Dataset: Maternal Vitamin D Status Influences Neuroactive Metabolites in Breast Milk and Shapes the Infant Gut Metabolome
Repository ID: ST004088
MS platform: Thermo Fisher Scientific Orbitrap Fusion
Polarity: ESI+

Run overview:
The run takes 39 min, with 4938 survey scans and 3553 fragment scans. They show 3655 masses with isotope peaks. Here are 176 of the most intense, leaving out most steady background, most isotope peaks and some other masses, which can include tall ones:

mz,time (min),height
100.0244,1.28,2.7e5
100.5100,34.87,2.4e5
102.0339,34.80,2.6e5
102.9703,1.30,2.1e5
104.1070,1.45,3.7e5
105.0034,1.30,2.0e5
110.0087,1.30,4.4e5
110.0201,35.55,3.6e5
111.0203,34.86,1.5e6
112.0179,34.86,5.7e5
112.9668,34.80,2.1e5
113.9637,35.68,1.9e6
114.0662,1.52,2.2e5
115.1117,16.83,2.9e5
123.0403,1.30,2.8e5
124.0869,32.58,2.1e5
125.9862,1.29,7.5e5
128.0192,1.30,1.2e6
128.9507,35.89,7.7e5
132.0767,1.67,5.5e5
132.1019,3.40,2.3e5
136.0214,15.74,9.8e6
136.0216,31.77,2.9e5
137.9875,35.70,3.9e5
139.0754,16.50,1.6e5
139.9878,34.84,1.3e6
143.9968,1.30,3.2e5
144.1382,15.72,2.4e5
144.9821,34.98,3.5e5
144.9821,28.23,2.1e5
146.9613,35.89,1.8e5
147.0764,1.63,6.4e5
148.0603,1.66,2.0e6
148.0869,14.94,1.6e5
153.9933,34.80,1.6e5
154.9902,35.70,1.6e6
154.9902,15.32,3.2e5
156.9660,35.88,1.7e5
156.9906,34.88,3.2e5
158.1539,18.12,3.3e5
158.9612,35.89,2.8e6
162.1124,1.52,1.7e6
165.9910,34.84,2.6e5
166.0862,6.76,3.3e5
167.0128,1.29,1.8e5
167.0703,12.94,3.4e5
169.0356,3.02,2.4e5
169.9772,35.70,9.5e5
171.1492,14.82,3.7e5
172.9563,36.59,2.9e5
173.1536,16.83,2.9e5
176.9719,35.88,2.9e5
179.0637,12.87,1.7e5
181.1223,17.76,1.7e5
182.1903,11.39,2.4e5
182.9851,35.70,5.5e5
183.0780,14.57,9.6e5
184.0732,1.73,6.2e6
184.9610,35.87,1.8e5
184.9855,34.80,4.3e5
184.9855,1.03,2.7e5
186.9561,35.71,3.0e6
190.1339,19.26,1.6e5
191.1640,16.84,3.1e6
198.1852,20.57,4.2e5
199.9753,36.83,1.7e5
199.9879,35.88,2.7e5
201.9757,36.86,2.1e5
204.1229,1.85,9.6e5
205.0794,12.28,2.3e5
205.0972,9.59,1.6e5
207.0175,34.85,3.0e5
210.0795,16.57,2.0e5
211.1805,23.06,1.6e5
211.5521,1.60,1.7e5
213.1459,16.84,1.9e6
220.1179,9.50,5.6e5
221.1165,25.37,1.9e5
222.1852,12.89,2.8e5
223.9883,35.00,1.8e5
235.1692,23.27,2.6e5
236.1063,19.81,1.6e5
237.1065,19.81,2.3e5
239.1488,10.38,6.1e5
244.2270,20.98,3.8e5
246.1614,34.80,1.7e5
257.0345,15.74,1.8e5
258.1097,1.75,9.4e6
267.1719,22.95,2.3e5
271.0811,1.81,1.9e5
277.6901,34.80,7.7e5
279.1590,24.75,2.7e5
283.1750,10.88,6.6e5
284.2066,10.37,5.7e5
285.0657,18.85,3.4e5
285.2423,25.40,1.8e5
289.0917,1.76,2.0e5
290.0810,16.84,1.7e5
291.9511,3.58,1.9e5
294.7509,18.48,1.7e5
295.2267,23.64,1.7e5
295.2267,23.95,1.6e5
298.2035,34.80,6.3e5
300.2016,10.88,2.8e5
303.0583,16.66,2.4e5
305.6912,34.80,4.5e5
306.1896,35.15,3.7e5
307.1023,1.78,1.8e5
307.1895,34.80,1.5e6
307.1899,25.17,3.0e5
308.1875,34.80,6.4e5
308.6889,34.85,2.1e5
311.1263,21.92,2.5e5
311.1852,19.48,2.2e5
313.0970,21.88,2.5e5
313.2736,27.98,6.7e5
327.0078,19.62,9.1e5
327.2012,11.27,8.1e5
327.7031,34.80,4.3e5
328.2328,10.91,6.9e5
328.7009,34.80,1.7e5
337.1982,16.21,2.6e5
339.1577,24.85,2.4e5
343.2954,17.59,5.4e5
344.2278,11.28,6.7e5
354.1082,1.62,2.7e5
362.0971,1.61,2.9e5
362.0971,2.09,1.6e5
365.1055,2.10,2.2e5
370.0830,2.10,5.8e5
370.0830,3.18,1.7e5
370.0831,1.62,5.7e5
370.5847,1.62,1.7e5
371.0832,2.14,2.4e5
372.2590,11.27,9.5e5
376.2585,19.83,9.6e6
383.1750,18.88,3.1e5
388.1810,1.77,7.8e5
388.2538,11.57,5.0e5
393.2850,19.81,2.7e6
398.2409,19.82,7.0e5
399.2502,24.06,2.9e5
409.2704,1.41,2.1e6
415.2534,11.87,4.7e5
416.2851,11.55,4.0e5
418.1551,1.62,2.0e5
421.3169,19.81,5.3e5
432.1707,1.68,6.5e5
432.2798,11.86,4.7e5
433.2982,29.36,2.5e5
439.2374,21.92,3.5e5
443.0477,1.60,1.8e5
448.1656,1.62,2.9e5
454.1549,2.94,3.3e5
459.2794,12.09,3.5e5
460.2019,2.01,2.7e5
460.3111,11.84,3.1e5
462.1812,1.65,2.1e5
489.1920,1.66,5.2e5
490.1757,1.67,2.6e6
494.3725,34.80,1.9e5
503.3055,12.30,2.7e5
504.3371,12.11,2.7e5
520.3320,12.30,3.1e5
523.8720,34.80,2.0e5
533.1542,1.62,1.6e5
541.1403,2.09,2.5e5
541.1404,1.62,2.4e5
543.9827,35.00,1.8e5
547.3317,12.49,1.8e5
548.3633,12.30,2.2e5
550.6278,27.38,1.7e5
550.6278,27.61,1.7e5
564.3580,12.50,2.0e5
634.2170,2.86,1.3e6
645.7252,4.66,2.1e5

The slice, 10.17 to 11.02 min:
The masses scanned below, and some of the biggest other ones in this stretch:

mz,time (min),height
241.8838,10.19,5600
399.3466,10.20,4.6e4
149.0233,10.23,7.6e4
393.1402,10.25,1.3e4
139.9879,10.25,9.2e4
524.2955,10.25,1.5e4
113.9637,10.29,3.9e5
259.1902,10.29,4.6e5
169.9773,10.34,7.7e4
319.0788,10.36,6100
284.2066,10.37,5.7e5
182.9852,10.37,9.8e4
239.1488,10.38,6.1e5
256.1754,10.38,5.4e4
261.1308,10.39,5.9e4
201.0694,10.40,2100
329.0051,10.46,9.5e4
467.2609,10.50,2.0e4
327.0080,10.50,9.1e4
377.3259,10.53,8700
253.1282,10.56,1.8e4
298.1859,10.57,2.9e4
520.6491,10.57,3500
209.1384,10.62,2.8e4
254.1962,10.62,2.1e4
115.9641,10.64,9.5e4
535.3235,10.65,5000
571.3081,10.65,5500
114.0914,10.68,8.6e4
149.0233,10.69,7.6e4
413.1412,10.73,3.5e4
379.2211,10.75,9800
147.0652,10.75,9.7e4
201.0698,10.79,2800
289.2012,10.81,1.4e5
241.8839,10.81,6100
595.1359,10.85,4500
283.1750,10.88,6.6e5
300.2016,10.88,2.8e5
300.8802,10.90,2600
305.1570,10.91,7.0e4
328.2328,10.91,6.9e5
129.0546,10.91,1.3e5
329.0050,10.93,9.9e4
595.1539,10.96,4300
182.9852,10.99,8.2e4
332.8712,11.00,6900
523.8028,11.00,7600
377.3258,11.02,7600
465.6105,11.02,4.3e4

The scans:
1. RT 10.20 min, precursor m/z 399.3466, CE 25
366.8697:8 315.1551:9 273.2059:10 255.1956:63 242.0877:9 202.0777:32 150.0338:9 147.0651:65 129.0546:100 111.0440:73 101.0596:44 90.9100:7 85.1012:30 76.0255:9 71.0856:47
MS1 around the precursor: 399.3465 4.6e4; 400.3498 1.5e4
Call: Likely formula C24H46O4 ([M+H]+, ion C24H47O4+).
Peak assignments:
m/z 71.0856 C5H11+
m/z 85.1012 C6H13+
m/z 101.0596 C5H9O2+
m/z 111.0440 C6H7O2+
m/z 129.0546 C6H9O3+
m/z 147.0651 C6H11O4+
m/z 255.1956 C15H27O3+ (C9H20O lost)
m/z 273.2059 C15H29O4+ (C9H18 lost)
Chance of each structure for C24H46O4 [M+H]+:
bis(7-methyloctyl) hexanedioate, CC(C)CCCCCCOC(=O)CCCCC(=O)OCCCCCCC(C)C: 0.21
bis(3,5,5-trimethylhexyl) hexanedioate, CC(CCOC(=O)CCCCC(=O)OCCC(C)CC(C)(C)C)CC(C)(C)C: 0.05
none of these: 0.74

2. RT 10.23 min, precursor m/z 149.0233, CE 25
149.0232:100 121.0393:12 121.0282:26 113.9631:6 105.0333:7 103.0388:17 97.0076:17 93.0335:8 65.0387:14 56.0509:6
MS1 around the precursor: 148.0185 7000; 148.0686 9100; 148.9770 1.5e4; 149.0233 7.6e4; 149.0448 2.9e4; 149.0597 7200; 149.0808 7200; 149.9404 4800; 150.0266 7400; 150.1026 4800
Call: The ion is C8H5O3+.

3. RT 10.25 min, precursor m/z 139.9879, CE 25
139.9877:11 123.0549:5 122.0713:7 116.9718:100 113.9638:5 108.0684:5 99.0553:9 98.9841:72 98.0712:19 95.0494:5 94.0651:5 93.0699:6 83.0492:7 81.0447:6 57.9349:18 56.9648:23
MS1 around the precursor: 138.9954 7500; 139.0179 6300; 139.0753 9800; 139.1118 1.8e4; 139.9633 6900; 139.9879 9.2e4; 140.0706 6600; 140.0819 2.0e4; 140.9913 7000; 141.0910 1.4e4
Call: Reads as inorganic or metal-containing ion.

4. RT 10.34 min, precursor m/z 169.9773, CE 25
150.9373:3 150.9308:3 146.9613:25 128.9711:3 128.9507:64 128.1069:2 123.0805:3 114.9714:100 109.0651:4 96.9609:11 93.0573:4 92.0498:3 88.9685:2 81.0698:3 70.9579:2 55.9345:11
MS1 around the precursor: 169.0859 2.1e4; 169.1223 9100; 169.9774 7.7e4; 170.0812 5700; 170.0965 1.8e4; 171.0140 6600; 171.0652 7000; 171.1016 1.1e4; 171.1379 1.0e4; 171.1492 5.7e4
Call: Reads as inorganic or metal-containing ion.

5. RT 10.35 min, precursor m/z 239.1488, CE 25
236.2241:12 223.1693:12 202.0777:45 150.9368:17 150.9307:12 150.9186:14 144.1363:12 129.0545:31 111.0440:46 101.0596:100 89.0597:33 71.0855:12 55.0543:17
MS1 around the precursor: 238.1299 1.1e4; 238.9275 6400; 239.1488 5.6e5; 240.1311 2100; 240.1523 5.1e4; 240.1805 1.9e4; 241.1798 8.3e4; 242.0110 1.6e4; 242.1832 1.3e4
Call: Best ion formula, uncertain: C10H23O6+. Possibly formed in the source.
Peak assignments:
m/z 55.0543 C4H7+
m/z 71.0855 C5H11+ (C5H12O6 lost)
m/z 89.0597 C4H9O2+ (C6H14O4 lost)
m/z 101.0596 C5H9O2+
m/z 111.0440 C6H7O2+
m/z 129.0545 C6H9O3+

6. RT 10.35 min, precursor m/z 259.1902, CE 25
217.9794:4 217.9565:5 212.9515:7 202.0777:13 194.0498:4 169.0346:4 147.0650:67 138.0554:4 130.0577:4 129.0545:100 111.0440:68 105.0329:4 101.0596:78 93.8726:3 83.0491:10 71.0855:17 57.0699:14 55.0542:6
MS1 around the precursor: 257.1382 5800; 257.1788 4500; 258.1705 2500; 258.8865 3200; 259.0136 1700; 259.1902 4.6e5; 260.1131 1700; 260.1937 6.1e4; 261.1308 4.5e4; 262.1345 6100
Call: [M+H]+ of C14H26O4; probably Mono(2-ethylhexyl) adipate, CCCCC(CC)COC(=O)CCCCC(=O)O or a near isomer.
Peak assignments:
m/z 55.0542 C4H7+
m/z 57.0699 C4H9+
m/z 71.0855 C5H11+ (C9H16O4 lost)
m/z 83.0491 C5H7O+ (C9H20O3 lost)
m/z 101.0596 C5H9O2+ (C9H18O2 lost)
m/z 111.0440 C6H7O2+
m/z 129.0545 C6H9O3+ (C8H18O lost)
m/z 147.0650 C6H11O4+ (C8H16 lost)
Chance of each structure for C14H26O4 [M+H]+:
Mono(2-ethylhexyl) adipate, CCCCC(CC)COC(=O)CCCCC(=O)O: 0.20
Diisobutyl adipate, CC(C)COC(=O)CCCCC(=O)OCC(C)C: 0.04
none of these: 0.76

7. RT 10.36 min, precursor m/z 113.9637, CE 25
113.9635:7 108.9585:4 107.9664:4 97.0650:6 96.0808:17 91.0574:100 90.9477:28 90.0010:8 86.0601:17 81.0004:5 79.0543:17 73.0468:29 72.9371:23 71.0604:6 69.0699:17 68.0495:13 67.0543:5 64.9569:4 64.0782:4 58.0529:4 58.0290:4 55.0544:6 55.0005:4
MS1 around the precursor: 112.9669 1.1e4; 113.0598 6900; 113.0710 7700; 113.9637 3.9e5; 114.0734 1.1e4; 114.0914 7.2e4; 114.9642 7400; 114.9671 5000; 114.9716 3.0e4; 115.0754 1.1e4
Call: Formula: undetermined. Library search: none.

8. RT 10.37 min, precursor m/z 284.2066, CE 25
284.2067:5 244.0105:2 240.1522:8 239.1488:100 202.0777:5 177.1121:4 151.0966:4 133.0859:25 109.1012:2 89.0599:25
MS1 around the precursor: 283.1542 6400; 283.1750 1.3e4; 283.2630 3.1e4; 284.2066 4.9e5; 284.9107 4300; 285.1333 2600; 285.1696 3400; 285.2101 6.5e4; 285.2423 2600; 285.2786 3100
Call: [M+NH4]+ of C12H26O6; best candidate, uncertain: 3,6,9,12,15-Pentaoxaheptadecan-1-ol, CCOCCOCCOCCOCCOCCO.
Peak assignments:
m/z 89.0599 C4H9O2+
m/z 133.0859 C6H13O3+
m/z 239.1488 C10H23O6+ (C2H7N lost)
m/z 284.2067 C12H30NO6+ precursor
Chance of each structure for C12H26O6 [M+NH4]+:
3,6,9,12,15-Pentaoxaheptadecan-1-ol, CCOCCOCCOCCOCCOCCO: 0.53
none of these: 0.47

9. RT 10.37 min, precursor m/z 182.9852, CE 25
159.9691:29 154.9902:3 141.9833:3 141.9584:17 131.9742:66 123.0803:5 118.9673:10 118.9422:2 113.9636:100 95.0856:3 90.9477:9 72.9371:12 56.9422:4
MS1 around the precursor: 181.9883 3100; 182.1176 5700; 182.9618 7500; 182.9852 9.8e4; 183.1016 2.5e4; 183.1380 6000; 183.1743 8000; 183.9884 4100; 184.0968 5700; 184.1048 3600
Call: Reads as inorganic or metal-containing ion.

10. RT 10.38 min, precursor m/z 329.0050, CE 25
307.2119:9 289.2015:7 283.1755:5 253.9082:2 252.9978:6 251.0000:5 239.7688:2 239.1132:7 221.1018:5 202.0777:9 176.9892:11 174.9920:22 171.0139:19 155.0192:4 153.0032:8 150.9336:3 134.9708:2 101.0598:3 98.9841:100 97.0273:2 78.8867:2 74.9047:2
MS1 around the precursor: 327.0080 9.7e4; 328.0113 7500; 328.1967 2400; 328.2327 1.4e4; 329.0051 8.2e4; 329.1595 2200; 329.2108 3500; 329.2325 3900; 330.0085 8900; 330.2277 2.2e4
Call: Best ion formula, uncertain: C9H19Cl3O4P+. What was isolated is the M+2 isotope of that ion.

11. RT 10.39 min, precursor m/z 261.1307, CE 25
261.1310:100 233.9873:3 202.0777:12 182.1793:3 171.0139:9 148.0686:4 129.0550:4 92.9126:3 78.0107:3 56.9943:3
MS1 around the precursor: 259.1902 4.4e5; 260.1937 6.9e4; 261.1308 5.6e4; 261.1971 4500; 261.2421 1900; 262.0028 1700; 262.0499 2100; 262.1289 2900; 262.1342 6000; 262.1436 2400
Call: Best ion formula, uncertain: C10H22NaO6+. This ion alone may not settle the call.

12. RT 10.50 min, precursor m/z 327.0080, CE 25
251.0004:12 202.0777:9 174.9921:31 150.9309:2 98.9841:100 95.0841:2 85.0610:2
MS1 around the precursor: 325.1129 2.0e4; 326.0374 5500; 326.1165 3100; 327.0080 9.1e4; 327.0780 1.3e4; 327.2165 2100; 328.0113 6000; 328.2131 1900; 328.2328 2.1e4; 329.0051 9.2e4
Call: Best ion formula, uncertain: C9H19Cl3O4P+.
Chance of each structure for C9H18Cl3O4P [M+H]+:
Tris(2-chloropropyl) phosphate, CC(Cl)COP(=O)(OCC(C)Cl)OCC(C)Cl: 0.22
Tris(1-chloro-2-propyl)phosphate, CC(CCl)OP(=O)(OC(C)CCl)OC(C)CCl: 0.17
bis(1-chloropropan-2-yl) 2-chloropropyl phosphate, CC(Cl)COP(=O)(OC(C)CCl)OC(C)CCl: 0.06
1-chloropropan-2-yl bis(2-chloropropyl) phosphate, CC(Cl)COP(=O)(OCC(C)Cl)OC(C)CCl: 0.04
Tris(3-chloropropyl) phosphate, O=P(OCCCCl)(OCCCCl)OCCCCl: 0.04
none of these: 0.47

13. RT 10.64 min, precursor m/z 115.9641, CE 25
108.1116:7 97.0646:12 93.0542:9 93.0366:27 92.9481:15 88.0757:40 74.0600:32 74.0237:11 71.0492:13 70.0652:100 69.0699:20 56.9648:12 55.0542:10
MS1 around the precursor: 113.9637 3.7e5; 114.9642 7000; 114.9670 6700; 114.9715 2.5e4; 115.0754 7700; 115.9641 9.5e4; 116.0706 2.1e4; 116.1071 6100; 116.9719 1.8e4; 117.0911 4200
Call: Formula: undetermined. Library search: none.

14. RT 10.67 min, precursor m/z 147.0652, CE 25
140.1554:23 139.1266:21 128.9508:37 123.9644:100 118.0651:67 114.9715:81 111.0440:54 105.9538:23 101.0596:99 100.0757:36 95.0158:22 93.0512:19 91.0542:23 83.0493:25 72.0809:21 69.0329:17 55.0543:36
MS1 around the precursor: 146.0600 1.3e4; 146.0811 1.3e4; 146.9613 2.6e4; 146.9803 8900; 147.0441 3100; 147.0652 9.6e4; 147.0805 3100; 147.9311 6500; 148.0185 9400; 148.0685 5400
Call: The ion is C6H11O4+. Much of the strong signal is not assigned to this ion.

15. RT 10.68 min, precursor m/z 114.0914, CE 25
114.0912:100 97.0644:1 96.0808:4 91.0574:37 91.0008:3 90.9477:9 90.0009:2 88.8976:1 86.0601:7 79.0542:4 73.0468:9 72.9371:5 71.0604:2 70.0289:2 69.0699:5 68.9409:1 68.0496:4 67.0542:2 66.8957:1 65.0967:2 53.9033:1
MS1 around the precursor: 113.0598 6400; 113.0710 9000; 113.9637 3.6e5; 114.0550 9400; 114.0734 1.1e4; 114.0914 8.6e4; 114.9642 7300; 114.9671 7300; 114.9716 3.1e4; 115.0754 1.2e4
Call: Likely formula C6H11NO ([M+H]+, ion C6H12NO+). The spectrum may be mixed.

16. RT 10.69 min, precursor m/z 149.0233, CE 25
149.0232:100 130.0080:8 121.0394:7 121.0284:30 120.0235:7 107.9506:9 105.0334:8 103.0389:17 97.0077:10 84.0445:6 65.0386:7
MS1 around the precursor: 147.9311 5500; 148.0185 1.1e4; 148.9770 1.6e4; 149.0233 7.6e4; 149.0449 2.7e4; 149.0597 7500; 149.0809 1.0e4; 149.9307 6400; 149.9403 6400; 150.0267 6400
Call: The ion is C8H5O3+.

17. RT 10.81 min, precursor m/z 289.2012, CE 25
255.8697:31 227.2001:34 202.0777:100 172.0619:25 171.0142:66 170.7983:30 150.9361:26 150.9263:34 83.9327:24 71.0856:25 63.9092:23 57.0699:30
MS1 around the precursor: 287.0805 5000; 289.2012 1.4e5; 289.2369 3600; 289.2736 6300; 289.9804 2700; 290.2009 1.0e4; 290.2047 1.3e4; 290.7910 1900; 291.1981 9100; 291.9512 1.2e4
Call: Fragments with one fitting formula: 71.0856 C5H11+, 57.0699 C4H9+. Formula: undetermined. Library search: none.

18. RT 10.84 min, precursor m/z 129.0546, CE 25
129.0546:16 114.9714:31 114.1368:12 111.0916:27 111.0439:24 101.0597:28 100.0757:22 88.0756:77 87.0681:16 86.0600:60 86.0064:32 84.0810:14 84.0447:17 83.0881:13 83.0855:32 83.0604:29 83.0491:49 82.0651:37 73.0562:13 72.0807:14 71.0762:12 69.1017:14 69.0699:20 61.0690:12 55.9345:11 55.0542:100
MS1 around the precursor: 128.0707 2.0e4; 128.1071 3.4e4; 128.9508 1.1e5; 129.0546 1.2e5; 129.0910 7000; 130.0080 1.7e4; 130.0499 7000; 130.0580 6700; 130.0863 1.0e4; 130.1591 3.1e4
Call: Losses from the precursor: CH2O2 to 83.0491, C2H2O3 to 55.0542. Fragments with one fitting formula: 111.0439 C6H7O2+, 101.0597 C5H9O2+, 84.0447 C4H6NO+, 83.0604 C4H7N2+, 83.0491 C5H7O+, 69.0699 C5H9+, 55.0542 C4H7+. Commonly read as 84.0447 (glutamate or glutamine fragment), though other structures fit. Formula: undetermined. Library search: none. The spectrum may be mixed.

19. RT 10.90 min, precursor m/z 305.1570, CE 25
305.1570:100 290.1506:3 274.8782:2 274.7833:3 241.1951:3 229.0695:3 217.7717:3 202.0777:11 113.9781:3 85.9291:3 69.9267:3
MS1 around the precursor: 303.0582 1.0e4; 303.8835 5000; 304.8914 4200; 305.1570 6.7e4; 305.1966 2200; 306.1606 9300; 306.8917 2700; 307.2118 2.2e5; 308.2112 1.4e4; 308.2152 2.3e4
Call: The ion is C12H26NaO7+. This ion alone may not settle the call.

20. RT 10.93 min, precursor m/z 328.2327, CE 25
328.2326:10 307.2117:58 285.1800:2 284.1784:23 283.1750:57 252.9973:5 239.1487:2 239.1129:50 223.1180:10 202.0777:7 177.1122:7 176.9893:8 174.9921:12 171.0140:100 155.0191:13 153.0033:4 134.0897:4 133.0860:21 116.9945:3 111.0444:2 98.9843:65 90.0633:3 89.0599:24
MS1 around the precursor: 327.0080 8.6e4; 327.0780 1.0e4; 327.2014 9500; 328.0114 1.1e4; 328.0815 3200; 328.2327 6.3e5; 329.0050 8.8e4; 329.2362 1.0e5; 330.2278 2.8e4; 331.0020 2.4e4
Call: Best ion formula, uncertain: C14H34NO7+. This scan alone may not settle the call. Much of the strong signal is not assigned to this ion.

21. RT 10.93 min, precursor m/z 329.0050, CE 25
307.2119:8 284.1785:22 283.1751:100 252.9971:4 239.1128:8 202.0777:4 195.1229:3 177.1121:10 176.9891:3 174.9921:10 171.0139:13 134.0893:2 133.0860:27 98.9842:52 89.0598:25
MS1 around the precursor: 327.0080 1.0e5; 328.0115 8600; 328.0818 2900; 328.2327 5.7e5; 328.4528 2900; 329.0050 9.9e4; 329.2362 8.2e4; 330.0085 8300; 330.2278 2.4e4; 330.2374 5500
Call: Best ion formula, uncertain: C9H19Cl3O4P+. What was isolated is the M+2 isotope of that ion. The spectrum may be mixed.

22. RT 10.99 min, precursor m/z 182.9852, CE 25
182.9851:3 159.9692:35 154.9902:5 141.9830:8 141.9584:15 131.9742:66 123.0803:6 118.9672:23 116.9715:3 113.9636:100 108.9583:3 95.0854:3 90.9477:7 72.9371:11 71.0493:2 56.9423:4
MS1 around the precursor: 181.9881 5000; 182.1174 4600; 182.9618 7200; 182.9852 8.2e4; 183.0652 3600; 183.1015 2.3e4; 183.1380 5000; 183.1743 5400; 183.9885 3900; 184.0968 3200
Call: Reads as inorganic or metal-containing ion.

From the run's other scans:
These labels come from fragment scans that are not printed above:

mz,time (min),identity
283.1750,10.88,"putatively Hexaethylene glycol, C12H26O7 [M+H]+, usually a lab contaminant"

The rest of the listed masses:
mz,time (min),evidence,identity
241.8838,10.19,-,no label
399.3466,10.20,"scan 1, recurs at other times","probably C24H46O4 [M+H]+ (perhaps background, or a peak's tail)"
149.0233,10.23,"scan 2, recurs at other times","probably C8H5O3+ (perhaps background, or a peak's tail)"
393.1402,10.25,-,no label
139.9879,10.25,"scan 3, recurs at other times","probably an inorganic or metal-containing ion (perhaps background, or a peak's tail)"
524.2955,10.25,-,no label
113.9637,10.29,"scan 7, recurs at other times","no label (perhaps background, or a peak's tail)"
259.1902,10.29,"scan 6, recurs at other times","likely Mono(2-ethylhexyl) adipate or an isomer, C14H26O4 [M+H]+, usually a lab contaminant (perhaps background, or a peak's tail)"
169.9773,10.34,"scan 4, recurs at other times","probably an inorganic or metal-containing ion (perhaps background, or a peak's tail)"
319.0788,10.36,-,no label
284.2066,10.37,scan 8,"tentatively 3,6,9,12,15-Pentaoxaheptadecan-1-ol, C12H26O6 [M+NH4]+, usually a lab contaminant"
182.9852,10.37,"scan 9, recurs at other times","probably an inorganic or metal-containing ion (perhaps background, or a peak's tail)"
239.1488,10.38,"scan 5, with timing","C10H23O6+, probably an in-source fragment of the molecule that gives 284.2066 (tentatively 3,6,9,12,15-Pentaoxaheptadecan-1-ol), usually a lab contaminant"
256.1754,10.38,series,"probably an ethoxylated polymer, in a series with steps of C2H4O"
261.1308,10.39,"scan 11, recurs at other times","tentatively C10H22NaO6+ (perhaps background, or a peak's tail)"
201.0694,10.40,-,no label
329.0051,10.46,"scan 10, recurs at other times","perhaps an isotope peak of C9H19Cl3O4P+ (perhaps background, or a peak's tail)"
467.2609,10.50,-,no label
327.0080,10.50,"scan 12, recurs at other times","tentatively C9H19Cl3O4P+ (perhaps background, or a peak's tail)"
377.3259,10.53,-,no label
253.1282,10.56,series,"probably an ethoxylated polymer, in a series with steps of C2H4O"
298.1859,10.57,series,"probably an ethoxylated polymer, in a series with steps of C2H4O"
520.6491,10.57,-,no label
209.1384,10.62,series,"probably an ethoxylated polymer, in a series with steps of C2H4O"
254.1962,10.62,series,"probably an ethoxylated polymer, in a series with steps of C2H4O"
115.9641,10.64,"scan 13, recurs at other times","no label (perhaps background, or a peak's tail)"
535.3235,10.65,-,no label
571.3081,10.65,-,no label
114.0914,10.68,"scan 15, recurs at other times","probably C6H11NO [M+H]+ (the spectrum may be mixed) (perhaps background, or a peak's tail)"
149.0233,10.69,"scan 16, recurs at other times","probably C8H5O3+ (perhaps background, or a peak's tail)"
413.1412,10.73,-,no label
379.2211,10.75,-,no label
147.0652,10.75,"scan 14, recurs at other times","probably C6H11O4+ (the spectrum may be mixed) (perhaps background, or a peak's tail)"
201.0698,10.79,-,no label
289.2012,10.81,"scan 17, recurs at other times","no label (perhaps background, or a peak's tail)"
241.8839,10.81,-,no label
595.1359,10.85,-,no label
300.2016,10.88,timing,"probably [M+NH4]+ of the molecule that gives 283.1750 (putatively Hexaethylene glycol), usually a lab contaminant"
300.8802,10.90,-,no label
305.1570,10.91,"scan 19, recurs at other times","probably C12H26NaO7+ (perhaps background, or a peak's tail)"
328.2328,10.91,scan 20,"tentatively C14H34NO7+ (the spectrum may be mixed), in a PEG-type series, so probably a contaminant"
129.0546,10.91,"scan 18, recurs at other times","no label (perhaps background, or a peak's tail)"
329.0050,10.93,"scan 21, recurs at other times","perhaps an isotope peak of C9H19Cl3O4P+ (perhaps background, or a peak's tail)"
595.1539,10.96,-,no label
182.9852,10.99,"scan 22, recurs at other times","probably an inorganic or metal-containing ion (perhaps background, or a peak's tail)"
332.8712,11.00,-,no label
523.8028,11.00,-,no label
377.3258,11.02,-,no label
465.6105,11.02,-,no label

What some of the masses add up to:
- At 10.37 min, 2 masses probably come from one molecule, tentatively 3,6,9,12,15-Pentaoxaheptadecan-1-ol (C12H26O6), usually a lab contaminant: 284.2066 [M+NH4]+ and 239.1488 fragment.
- At 10.88 min, 2 masses probably come from one molecule, putatively Hexaethylene glycol (C12H26O7), usually a lab contaminant: 283.1750 [M+H]+ and 300.2016 [M+NH4]+.